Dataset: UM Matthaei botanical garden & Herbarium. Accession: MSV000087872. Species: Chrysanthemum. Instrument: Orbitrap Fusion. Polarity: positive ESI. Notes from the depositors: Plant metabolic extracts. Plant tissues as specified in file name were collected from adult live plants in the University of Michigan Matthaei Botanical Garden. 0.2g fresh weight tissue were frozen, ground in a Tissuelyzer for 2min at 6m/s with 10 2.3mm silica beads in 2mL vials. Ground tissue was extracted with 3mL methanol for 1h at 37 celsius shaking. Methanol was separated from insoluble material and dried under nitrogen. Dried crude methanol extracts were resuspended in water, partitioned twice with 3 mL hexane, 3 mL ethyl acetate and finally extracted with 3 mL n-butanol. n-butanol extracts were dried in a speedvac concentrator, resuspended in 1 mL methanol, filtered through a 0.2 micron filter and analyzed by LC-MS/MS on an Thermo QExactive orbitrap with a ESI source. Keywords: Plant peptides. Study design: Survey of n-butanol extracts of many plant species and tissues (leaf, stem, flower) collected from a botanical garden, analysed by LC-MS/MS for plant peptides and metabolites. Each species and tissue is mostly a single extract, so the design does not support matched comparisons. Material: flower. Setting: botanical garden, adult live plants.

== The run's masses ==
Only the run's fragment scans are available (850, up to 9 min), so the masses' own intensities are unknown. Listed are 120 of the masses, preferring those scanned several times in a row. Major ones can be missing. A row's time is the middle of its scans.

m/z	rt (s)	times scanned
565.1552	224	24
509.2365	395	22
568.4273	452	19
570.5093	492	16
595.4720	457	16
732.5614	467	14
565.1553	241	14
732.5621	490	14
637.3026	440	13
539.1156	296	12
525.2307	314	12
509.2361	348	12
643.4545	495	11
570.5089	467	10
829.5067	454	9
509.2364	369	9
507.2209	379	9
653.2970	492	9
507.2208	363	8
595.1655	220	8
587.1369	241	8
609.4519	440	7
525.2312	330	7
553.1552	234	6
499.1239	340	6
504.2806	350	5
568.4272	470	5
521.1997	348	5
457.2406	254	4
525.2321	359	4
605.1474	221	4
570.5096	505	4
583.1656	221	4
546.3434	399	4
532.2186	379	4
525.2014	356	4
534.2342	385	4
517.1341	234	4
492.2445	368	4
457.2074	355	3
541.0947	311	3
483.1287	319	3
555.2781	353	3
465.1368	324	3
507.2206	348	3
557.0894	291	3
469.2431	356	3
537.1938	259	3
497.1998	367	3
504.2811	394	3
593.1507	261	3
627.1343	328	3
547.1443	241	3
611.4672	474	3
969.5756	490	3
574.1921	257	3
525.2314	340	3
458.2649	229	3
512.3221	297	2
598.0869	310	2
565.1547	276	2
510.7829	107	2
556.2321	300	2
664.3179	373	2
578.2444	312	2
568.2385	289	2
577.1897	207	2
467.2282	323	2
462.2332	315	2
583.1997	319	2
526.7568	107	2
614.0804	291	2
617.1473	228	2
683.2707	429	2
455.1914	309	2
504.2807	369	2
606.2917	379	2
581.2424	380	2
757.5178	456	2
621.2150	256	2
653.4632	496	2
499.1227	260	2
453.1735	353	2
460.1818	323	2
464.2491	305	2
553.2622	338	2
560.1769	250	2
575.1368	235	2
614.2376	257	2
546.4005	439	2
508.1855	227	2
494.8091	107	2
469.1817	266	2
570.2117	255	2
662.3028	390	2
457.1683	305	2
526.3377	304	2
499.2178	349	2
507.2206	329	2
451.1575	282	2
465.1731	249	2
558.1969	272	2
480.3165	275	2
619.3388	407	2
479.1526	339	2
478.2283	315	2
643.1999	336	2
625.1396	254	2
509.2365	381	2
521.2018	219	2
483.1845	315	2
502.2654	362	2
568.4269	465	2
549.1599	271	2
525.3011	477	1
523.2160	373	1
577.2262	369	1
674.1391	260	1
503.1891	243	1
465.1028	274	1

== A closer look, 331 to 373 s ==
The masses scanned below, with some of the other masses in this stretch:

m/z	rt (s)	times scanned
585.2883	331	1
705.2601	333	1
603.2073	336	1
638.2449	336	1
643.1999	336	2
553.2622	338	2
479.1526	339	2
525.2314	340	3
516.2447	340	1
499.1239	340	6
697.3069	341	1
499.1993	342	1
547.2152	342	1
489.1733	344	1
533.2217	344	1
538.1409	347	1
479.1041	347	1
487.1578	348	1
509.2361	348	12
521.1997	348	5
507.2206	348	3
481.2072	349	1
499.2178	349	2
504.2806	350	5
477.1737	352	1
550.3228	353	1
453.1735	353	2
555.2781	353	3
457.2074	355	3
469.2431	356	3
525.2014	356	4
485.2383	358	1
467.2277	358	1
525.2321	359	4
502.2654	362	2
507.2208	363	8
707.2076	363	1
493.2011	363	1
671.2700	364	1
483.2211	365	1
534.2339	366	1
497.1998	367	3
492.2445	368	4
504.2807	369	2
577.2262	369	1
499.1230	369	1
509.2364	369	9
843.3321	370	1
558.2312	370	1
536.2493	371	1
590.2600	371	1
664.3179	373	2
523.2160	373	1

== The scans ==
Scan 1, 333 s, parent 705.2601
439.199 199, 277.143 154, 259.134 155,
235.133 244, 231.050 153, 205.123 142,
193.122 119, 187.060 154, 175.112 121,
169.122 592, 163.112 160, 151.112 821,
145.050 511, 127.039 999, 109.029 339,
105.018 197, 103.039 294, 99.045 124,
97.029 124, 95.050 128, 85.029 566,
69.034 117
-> Tentative composition C31H45O18+. Estimated probability 0.62.
Peaks: 69.034 C4H5O+ | 85.029 C4H5O2+ | 95.050 C6H7O+ | 97.029 C5H5O2+ | 99.045 C5H7O2+ | 103.039 C4H7O3+ | 105.018 C3H5O4+ | 109.029 C6H5O2+ | 127.039 C6H7O3+ | 145.050 C6H9O4+ | 151.112 C10H15O+ | 163.112 C11H15O+ | 169.122 C10H17O2+ | 175.112 C12H15O+ | 187.060 C8H11O5+ | 193.122 C12H17O2+ | 205.123 C13H17O2+ | 231.050 C9H11O7+ | 235.133 C14H19O3+ | 259.134 C16H19O3+ | 277.143 C16H21O4+

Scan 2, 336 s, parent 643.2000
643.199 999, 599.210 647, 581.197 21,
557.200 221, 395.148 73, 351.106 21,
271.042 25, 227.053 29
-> Likely formula C30H36O14 ([M+Na]+, ion C30H36NaO14+). Estimated probability 0.97.
Candidates for C30H36O14 [M+Na]+, with the chance of each: COc1ccc(CC2COC(=O)C2Cc2ccc(OC3OC(COC(=O)CC(=O)O)C(O)C(O)C3O)c(OC)c2)cc1OC (in silico) 0.07 | COc1ccc(CC2C(=O)OCC2Cc2ccc(OC3OC(COC(=O)CC(=O)O)C(O)C(O)C3O)c(OC)c2)cc1OC (in silico) 0.04 | not listed 0.89
Peaks: 227.053 C8H12NaO6+ | 557.200 C27H34NaO11+ (C3H2O3 lost) | 599.210 C29H36NaO12+ (CO2 lost) | 643.199 precursor

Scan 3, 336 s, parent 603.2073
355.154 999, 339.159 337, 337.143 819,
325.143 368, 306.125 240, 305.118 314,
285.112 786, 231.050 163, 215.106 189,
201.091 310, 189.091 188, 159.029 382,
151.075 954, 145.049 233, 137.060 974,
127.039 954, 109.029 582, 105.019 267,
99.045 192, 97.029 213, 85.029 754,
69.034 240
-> The ion is C30H35O13+. Estimated probability 0.97.
Peaks: 69.034 C4H5O+ | 85.029 C4H5O2+ | 97.029 C5H5O2+ | 99.045 C5H7O2+ | 105.019 C3H5O4+ | 109.029 C6H5O2+ | 127.039 C6H7O3+ | 137.060 C8H9O2+ | 145.049 C6H9O4+ | 151.075 C9H11O2+ | 159.029 C6H7O5+ | 189.091 C12H13O2+ | 201.091 C13H13O2+ | 215.106 C14H15O2+ | 231.050 C9H11O7+ | 285.112 C17H17O4+ | 305.118 C20H17O3+ | 306.125 C20H18O3+• | 325.143 C20H21O4+ | 337.143 C21H21O4+ | 339.159 C21H23O4+ | 355.154 C21H23O5+

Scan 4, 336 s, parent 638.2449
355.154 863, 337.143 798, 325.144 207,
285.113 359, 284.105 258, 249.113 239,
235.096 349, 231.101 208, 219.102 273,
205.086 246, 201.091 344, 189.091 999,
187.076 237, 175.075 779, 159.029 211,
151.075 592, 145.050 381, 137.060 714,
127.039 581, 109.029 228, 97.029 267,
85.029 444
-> Elutes with scan 2, and the two masses fit one molecule, C30H36O14, as [M+Na]+ there and [M+NH4]+ here. So this ion is probably C30H40NO14+.
Candidates for C30H36O14 [M+NH4]+, with the chance of each: COc1ccc(C2OCC3C(c4ccc(OC5OC(COC(=O)CC(=O)O)C(O)C(O)C5O)c(OC)c4)OCC23)cc1OC (in silico) 0.18 | not listed 0.82
Peaks: 85.029 C4H5O2+ | 97.029 C5H5O2+ | 109.029 C6H5O2+ | 127.039 C6H7O3+ | 137.060 C8H9O2+ | 145.050 C6H9O4+ | 151.075 C9H11O2+ | 159.029 C6H7O5+ | 175.075 C11H11O2+ | 187.076 C12H11O2+ | 189.091 C12H13O2+ | 201.091 C13H13O2+ | 205.086 C12H13O3+ | 219.102 C13H15O3+ | 231.101 C14H15O3+ | 235.096 C13H15O4+ | 249.113 C14H17O4+ | 284.105 C17H16O4+• | 285.113 C17H17O4+ | 325.144 C20H21O4+ | 337.143 C21H21O4+ | 355.154 C21H23O5+

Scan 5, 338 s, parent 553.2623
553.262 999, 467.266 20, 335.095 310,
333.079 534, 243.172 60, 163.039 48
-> Likely formula C26H42O11 ([M+Na]+, ion C26H42NaO11+). Estimated probability 0.98.
Peaks: 163.039 C9H7O3+ | 243.172 C15H24NaO+ | 333.079 C11H18NaO10+ | 335.095 C11H20NaO10+ | 553.262 precursor

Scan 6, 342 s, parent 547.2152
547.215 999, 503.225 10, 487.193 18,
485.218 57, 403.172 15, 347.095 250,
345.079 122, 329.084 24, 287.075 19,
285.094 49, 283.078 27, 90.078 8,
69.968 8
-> Likely formula C26H36O11 ([M+Na]+, ion C26H36NaO11+). Estimated probability 0.94.
Candidates for C26H36O11 [M+Na]+, with the chance of each: CC(C)=CCc1cc(C=CCOC2OC(COC(=O)CC(C)(O)CC(=O)O)C(O)C(O)C2O)ccc1O (in silico) 0.20 | not listed 0.80
Peaks: 283.078 C11H16NaO7+ | 285.094 C11H18NaO7+ | 287.075 C10H16NaO8+ | 329.084 C12H18NaO9+ | 345.079 C12H18NaO10+ | 347.095 C12H20NaO10+ | 403.172 C20H28NaO7+ | 487.193 C24H32NaO9+ (C2H4O2 lost) | 503.225 C25H36NaO9+ (CO2 lost) | 547.215 precursor

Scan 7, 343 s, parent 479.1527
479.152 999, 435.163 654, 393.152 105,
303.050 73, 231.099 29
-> Likely formula C21H28O11 ([M+Na]+, ion C21H28NaO11+). Estimated probability 0.97.
Peaks: 231.099 C12H16NaO3+ | 393.152 C18H26NaO8+ (C3H2O3 lost) | 435.163 C20H28NaO9+ (CO2 lost) | 479.152 precursor

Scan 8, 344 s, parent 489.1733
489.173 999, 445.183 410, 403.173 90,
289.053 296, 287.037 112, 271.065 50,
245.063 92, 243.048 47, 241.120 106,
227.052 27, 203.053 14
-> Likely formula C23H30O10 ([M+Na]+, ion C23H30NaO10+). Estimated probability 0.93.
Peaks: 227.052 C8H12NaO6+ | 241.120 C14H18NaO2+ | 243.048 C8H12NaO7+ | 245.063 C8H14NaO7+ | 287.037 C9H12NaO9+ | 289.053 C9H14NaO9+ | 403.173 C20H28NaO7+ (C3H2O3 lost) | 445.183 C22H30NaO8+ (CO2 lost) | 489.173 precursor

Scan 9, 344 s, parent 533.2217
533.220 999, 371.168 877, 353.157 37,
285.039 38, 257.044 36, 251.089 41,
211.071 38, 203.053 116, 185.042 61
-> Likely formula C22H38O13 ([M+Na]+, ion C22H38NaO13+). Estimated probability 0.97.
Candidates for C22H38O13 [M+Na]+, with the chance of each: CC(C)CC(=O)OC1C(CO)OC(OC2(CO)OC(CO)C(O)C2O)C(OC(=O)CC(C)C)C1O 0.07 | CCC(C)C(=O)OC1C(O)C(OC2(CO)OC(CO)C(O)C2O)OC(CO)C1OC(=O)CC(C)C 0.06 | CC(C)CC(=O)OC1C(CO)OC(OC2(CO)OC(CO)C(O)C2O)C(O)C1OC(=O)CC(C)C 0.06 | CCC(C)C(=O)OC1C(CO)OC(OC2(CO)OC(CO)C(O)C2O)C(OC(=O)C(C)CC)C1O 0.05 | not listed 0.76
Peaks: 185.042 C6H10NaO5+ | 203.053 C6H12NaO6+ | 251.089 C11H16NaO5+ | 257.044 C14H9O5+ | 285.039 C15H9O6+ | 353.157 C16H26NaO7+ | 371.168 C16H28NaO8+ | 533.220 precursor

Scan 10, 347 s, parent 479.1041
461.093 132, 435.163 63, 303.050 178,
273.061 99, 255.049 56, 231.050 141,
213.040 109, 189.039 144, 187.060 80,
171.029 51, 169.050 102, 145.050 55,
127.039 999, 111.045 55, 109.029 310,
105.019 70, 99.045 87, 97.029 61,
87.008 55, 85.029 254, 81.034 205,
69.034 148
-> Likely formula C18H22O15 ([M+H]+, ion C18H23O15+). Estimated probability 0.75.
Peaks: 69.034 C4H5O+ | 81.034 C5H5O+ | 85.029 C4H5O2+ | 87.008 C3H3O3+ | 97.029 C5H5O2+ | 99.045 C5H7O2+ | 105.019 C3H5O4+ | 109.029 C6H5O2+ | 111.045 C6H7O2+ | 127.039 C6H7O3+ | 145.050 C6H9O4+ | 169.050 C8H9O4+ | 171.029 C7H7O5+ | 187.060 C8H11O5+ | 189.039 C7H9O6+ | 213.040 C9H9O6+ | 231.050 C9H11O7+ | 255.049 C11H11O7+ | 273.061 C11H13O8+ | 303.050 C15H11O7+ | 461.093 C18H21O14+ (H2O lost)

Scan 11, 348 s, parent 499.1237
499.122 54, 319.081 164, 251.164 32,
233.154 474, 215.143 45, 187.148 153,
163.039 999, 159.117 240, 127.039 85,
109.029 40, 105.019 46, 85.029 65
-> The ion is C25H23O11+. This scan alone may not settle the call. Estimated probability 0.94.
Peaks: 85.029 C4H5O2+ | 105.019 C3H5O4+ | 109.029 C6H5O2+ | 127.039 C6H7O3+ | 159.117 C12H15+ | 163.039 C9H7O3+ | 319.081 C16H15O7+ | 499.122 precursor

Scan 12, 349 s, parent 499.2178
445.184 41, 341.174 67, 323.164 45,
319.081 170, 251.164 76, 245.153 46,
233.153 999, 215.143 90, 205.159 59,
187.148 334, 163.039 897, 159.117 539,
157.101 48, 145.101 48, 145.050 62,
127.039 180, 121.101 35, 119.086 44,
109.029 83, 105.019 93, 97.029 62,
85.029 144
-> Likely formula C24H34O11 ([M+H]+, ion C24H35O11+). Estimated probability 0.83. Class: Prenol lipids.
Peaks: 85.029 C4H5O2+ | 97.029 C5H5O2+ | 105.019 C3H5O4+ | 109.029 C6H5O2+ | 119.086 C9H11+ | 127.039 C6H7O3+ | 145.050 C6H9O4+ | 145.101 C11H13+ | 157.101 C12H13+ | 159.117 C12H15+ | 163.039 C9H7O3+ | 187.148 C14H19+ | 205.159 C14H21O+ | 215.143 C15H19O+ | 233.153 C15H21O2+ | 245.153 C16H21O2+ | 251.164 C15H23O3+ | 323.164 C21H23O3+ | 341.174 C21H25O4+ | 445.184 C24H29O8+ (3 H2O lost)

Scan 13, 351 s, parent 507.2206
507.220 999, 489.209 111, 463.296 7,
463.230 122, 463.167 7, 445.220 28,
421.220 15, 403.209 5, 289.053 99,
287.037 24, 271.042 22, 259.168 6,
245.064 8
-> Likely formula C24H36O10 ([M+Na]+, ion C24H36NaO10+). Estimated probability 0.76.
Peaks: 245.064 C8H14NaO7+ | 271.042 C9H12NaO8+ | 287.037 C9H12NaO9+ | 289.053 C9H14NaO9+ | 403.209 C21H32NaO6+ | 421.220 C21H34NaO7+ (C3H2O3 lost) | 445.220 C23H34NaO7+ (CH2O3 lost) | 463.230 C23H36NaO8+ (CO2 lost) | 489.209 C24H34NaO9+ (H2O lost) | 507.220 precursor

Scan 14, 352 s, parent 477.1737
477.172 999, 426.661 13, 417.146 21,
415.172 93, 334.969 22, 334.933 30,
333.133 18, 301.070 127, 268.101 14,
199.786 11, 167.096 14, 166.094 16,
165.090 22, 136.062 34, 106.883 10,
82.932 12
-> Tentative composition C22H30NaO10+. This scan alone may not settle the call.

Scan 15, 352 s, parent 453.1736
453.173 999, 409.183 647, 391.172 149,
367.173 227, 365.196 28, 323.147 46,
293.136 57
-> Tentative composition C20H30NaO10+. This scan alone may not settle the call. Estimated probability 0.57.
Candidates for C20H30O10 [M+Na]+, with the chance of each: C=CC1C(OC2OC(CO)C(O)C(O)C2O)OC=C2C(=O)OC(OCCCC)CC21 0.12 | C=CC1C(OC2OC(CO)C(O)C(O)C2O)OC=C(C(=O)OCCCC)C1CC=O 0.05 | not listed 0.83
Peaks: 293.136 C14H22NaO5+ | 323.147 C15H24NaO6+ | 367.173 C17H28NaO7+ (C3H2O3 lost) | 391.172 C19H28NaO7+ (CH2O3 lost) | 409.183 C19H30NaO8+ (CO2 lost) | 453.173 precursor

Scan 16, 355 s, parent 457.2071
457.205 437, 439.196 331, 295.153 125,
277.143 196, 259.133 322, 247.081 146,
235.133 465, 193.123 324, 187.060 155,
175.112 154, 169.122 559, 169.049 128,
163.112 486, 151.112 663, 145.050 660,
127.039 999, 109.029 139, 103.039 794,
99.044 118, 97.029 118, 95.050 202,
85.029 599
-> The ion is C22H33O10+. Estimated probability 0.98.
Peaks: 85.029 C4H5O2+ | 95.050 C6H7O+ | 97.029 C5H5O2+ | 99.044 C5H7O2+ | 103.039 C4H7O3+ | 109.029 C6H5O2+ | 127.039 C6H7O3+ | 145.050 C6H9O4+ | 151.112 C10H15O+ | 163.112 C11H15O+ | 169.049 C8H9O4+ | 169.122 C10H17O2+ | 175.112 C12H15O+ | 187.060 C8H11O5+ | 193.123 C12H17O2+ | 235.133 C14H19O3+ | 247.081 C10H15O7+ | 259.133 C16H19O3+ | 277.143 C16H21O4+ | 295.153 C16H23O5+ | 439.196 C22H31O9+ (H2O lost) | 457.205 precursor

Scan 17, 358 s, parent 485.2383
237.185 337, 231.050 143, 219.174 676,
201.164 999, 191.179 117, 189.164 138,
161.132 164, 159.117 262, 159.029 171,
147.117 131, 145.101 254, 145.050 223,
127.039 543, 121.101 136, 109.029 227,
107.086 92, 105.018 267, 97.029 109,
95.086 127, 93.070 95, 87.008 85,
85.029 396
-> Likely formula C24H36O10 ([M+H]+, ion C24H37O10+). Estimated probability 0.78.
Peaks: 85.029 C4H5O2+ | 87.008 C3H3O3+ | 93.070 C7H9+ | 95.086 C7H11+ | 97.029 C5H5O2+ | 105.018 C3H5O4+ | 107.086 C8H11+ | 109.029 C6H5O2+ | 121.101 C9H13+ | 127.039 C6H7O3+ | 145.050 C6H9O4+ | 145.101 C11H13+ | 147.117 C11H15+ | 159.029 C6H7O5+ | 159.117 C12H15+ | 161.132 C12H17+ | 189.164 C14H21+ | 191.179 C14H23+ | 201.164 C15H21+ | 219.174 C15H23O+ | 231.050 C9H11O7+ | 237.185 C15H25O2+

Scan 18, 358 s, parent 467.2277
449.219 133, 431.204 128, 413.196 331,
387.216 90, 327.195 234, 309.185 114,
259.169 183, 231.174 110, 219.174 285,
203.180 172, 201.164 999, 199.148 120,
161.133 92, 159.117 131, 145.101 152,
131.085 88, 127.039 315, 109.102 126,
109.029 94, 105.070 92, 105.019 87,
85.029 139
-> Tentative composition C24H35O9+. This scan alone may not settle the call. Estimated probability 0.74.
Peaks: 85.029 C4H5O2+ | 105.019 C3H5O4+ | 105.070 C8H9+ | 109.029 C6H5O2+ | 109.102 C8H13+ | 127.039 C6H7O3+ | 131.085 C10H11+ | 145.101 C11H13+ | 159.117 C12H15+ | 161.133 C12H17+ | 199.148 C15H19+ | 201.164 C15H21+ | 203.180 C15H23+ | 219.174 C15H23O+ | 231.174 C16H23O+ | 259.169 C17H23O2+ | 309.185 C21H25O2+ | 327.195 C21H27O3+ | 387.216 C23H31O5+ (CH4O4 lost) | 413.196 C24H29O6+ (3 H2O lost) | 449.219 C24H33O8+ (H2O lost)

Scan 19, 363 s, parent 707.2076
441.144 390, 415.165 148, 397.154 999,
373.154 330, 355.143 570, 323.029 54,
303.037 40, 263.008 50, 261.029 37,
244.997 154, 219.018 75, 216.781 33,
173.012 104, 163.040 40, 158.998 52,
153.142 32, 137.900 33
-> Formula candidates: C26H45O18P2+, score 0.37; C31H41NaO15P+, score 0.14.

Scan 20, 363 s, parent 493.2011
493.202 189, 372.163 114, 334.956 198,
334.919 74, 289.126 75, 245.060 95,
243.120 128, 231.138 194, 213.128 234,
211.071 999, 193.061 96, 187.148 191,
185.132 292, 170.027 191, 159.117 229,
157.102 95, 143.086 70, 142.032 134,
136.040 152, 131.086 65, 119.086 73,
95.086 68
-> Fragments with one fitting formula: 159.117 C12H15+, 157.102 C12H13+, 143.086 C11H11+, 131.086 C10H11+, 119.086 C9H11+, 95.086 C7H11+.

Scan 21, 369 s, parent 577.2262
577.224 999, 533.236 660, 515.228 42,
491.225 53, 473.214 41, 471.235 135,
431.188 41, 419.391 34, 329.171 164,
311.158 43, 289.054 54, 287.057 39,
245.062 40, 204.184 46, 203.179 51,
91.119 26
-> Likely formula C27H38O12 ([M+Na]+, ion C27H38NaO12+). Estimated probability 0.92.
Peaks: 203.179 C15H23+ | 287.057 C15H11O6+ | 289.054 C9H14NaO9+ | 329.171 C18H26NaO4+ | 431.188 C18H32NaO10+ | 471.235 C25H36NaO7+ | 473.214 C24H34NaO8+ | 491.225 C24H36NaO9+ (C3H2O3 lost) | 515.228 C26H36NaO9+ (CH2O3 lost) | 533.236 C26H38NaO10+ (CO2 lost) | 577.224 precursor

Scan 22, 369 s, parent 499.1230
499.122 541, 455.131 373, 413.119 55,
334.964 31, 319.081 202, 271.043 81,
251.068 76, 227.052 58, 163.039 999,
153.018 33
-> Tentative composition C23H24NaO11+. Estimated probability 0.57.
Peaks: 163.039 C9H7O3+ | 227.052 C8H12NaO6+ | 251.068 C14H12NaO3+ | 271.043 C9H12NaO8+ | 319.081 C16H15O7+ | 413.119 C20H22NaO8+ (C3H2O3 lost) | 455.131 C22H24NaO9+ (CO2 lost) | 499.122 precursor

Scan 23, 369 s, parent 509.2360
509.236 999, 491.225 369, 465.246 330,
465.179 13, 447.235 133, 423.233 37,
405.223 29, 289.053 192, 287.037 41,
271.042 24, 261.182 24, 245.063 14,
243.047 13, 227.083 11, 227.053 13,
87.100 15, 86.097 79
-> Neutral losses: H2O to 491.225, CO2 to 465.246. Fragments with one fitting formula: 86.097 C5H12N+.

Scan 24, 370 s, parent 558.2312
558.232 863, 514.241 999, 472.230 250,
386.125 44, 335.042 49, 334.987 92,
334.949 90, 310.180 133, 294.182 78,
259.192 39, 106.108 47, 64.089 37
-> Neutral losses: CO2 to 514.241, C3H2O3 to 472.230.

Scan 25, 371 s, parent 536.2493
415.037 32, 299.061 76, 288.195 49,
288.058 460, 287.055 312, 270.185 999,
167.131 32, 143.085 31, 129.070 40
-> Formula candidates: C27H38NO10+, score 0.79. If C27H38NO10+: peaks explained: 288.195 C18H26NO2+, 287.055 C15H11O6+, 270.185 C18H24NO+, 129.070 C10H9+.

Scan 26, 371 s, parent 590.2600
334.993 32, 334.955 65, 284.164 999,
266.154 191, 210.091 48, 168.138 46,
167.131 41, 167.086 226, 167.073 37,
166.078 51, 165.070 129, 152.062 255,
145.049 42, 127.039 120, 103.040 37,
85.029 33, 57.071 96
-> Formula candidates: C30H40NO11+, score 0.58. If C30H40NO11+: fragment formulas: 284.164 C18H22NO2+, 266.154 C18H20NO+, 210.091 C14H12NO+, 168.138 C10H18NO+, 167.086 C13H11+, 165.070 C13H9+, 145.049 C6H9O4+, 127.039 C6H7O3+, 57.071 C4H9+. Neutral losses: C12H20O10 to 266.154.

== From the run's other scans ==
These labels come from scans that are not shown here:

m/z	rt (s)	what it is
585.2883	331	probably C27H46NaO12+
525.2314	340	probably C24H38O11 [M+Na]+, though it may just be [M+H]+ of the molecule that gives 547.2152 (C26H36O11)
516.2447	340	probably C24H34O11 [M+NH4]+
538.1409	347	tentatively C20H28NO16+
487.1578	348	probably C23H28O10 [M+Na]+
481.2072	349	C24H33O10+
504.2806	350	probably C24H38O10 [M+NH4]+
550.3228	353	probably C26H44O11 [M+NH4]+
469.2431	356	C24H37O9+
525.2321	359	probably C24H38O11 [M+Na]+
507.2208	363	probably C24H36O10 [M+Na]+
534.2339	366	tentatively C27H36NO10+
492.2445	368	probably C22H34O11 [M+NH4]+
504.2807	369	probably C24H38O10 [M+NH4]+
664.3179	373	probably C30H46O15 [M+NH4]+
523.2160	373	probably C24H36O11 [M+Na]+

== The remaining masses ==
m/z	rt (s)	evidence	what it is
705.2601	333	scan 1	tentatively C31H45O18+
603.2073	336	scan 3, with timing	probably [M+H-H2O]+ of the molecule that gives 638.2449 (C30H36O14)
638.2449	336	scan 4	probably C30H36O14 [M+NH4]+
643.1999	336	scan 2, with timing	probably [M+Na]+ of the molecule that gives 638.2449 (C30H36O14)
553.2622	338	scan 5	probably C26H42O11 [M+Na]+
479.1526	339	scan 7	probably C21H28O11 [M+Na]+
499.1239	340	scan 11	probably C25H23O11+
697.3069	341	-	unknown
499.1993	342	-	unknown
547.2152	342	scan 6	probably C26H36O11 [M+Na]+
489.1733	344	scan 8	probably C23H30O10 [M+Na]+
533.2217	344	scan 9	probably C22H38O13 [M+Na]+
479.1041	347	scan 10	probably C18H22O15 [M+H]+
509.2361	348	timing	probably [M+Na]+ of the molecule that gives 504.2806 (C24H38O10)
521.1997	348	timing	probably [M+Na]+ of the molecule that gives 499.2178 (C24H34O11)
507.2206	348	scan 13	probably C24H36O10 [M+Na]+
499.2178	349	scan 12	probably C24H34O11 [M+H]+
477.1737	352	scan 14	tentatively C22H30NaO10+
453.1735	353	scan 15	tentatively C20H30NaO10+
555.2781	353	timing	probably [M+Na]+ of the molecule that gives 550.3228 (C26H44O11)
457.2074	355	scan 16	C22H33O10+
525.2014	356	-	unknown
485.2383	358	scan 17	probably C24H36O10 [M+H]+
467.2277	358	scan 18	tentatively C24H35O9+
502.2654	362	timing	probably [M+NH4]+ of the molecule that gives 485.2383 (C24H36O10)
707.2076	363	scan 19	unknown
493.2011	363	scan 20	unknown
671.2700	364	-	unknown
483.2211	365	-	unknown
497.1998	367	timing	probably [M+Na]+ of the molecule that gives 492.2445 (C22H34O11)
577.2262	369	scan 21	probably C27H38O12 [M+Na]+
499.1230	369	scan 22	tentatively C23H24NaO11+
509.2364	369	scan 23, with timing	probably [M+Na]+ of the molecule that gives 504.2807 (C24H38O10)
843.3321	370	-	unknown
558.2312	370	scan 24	unknown
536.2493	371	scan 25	unknown
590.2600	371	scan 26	unknown

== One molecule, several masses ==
- At 336 s, 3 masses probably come from one molecule, C30H36O14: 638.2449 [M+NH4]+, 643.1999 [M+Na]+ and 603.2073 [M+H-H2O]+.
- At 349 s, 2 masses probably come from one molecule, C24H34O11: 499.2178 [M+H]+ and 521.1997 [M+Na]+.
- At 350 s, 2 masses probably come from one molecule, C24H38O10: 504.2806 [M+NH4]+ and 509.2361 [M+Na]+.
- At 353 s, 2 masses probably come from one molecule, C26H44O11: 550.3228 [M+NH4]+ and 555.2781 [M+Na]+.
- At 358 s, 2 masses probably come from one molecule, C24H36O10: 485.2383 [M+H]+ and 502.2654 [M+NH4]+.
- At 368 s, 2 masses probably come from one molecule, C22H34O11: 492.2445 [M+NH4]+ and 497.1998 [M+Na]+.
- At 369 s, 2 masses probably come from one molecule, C24H38O10: 504.2807 [M+NH4]+ and 509.2364 [M+Na]+.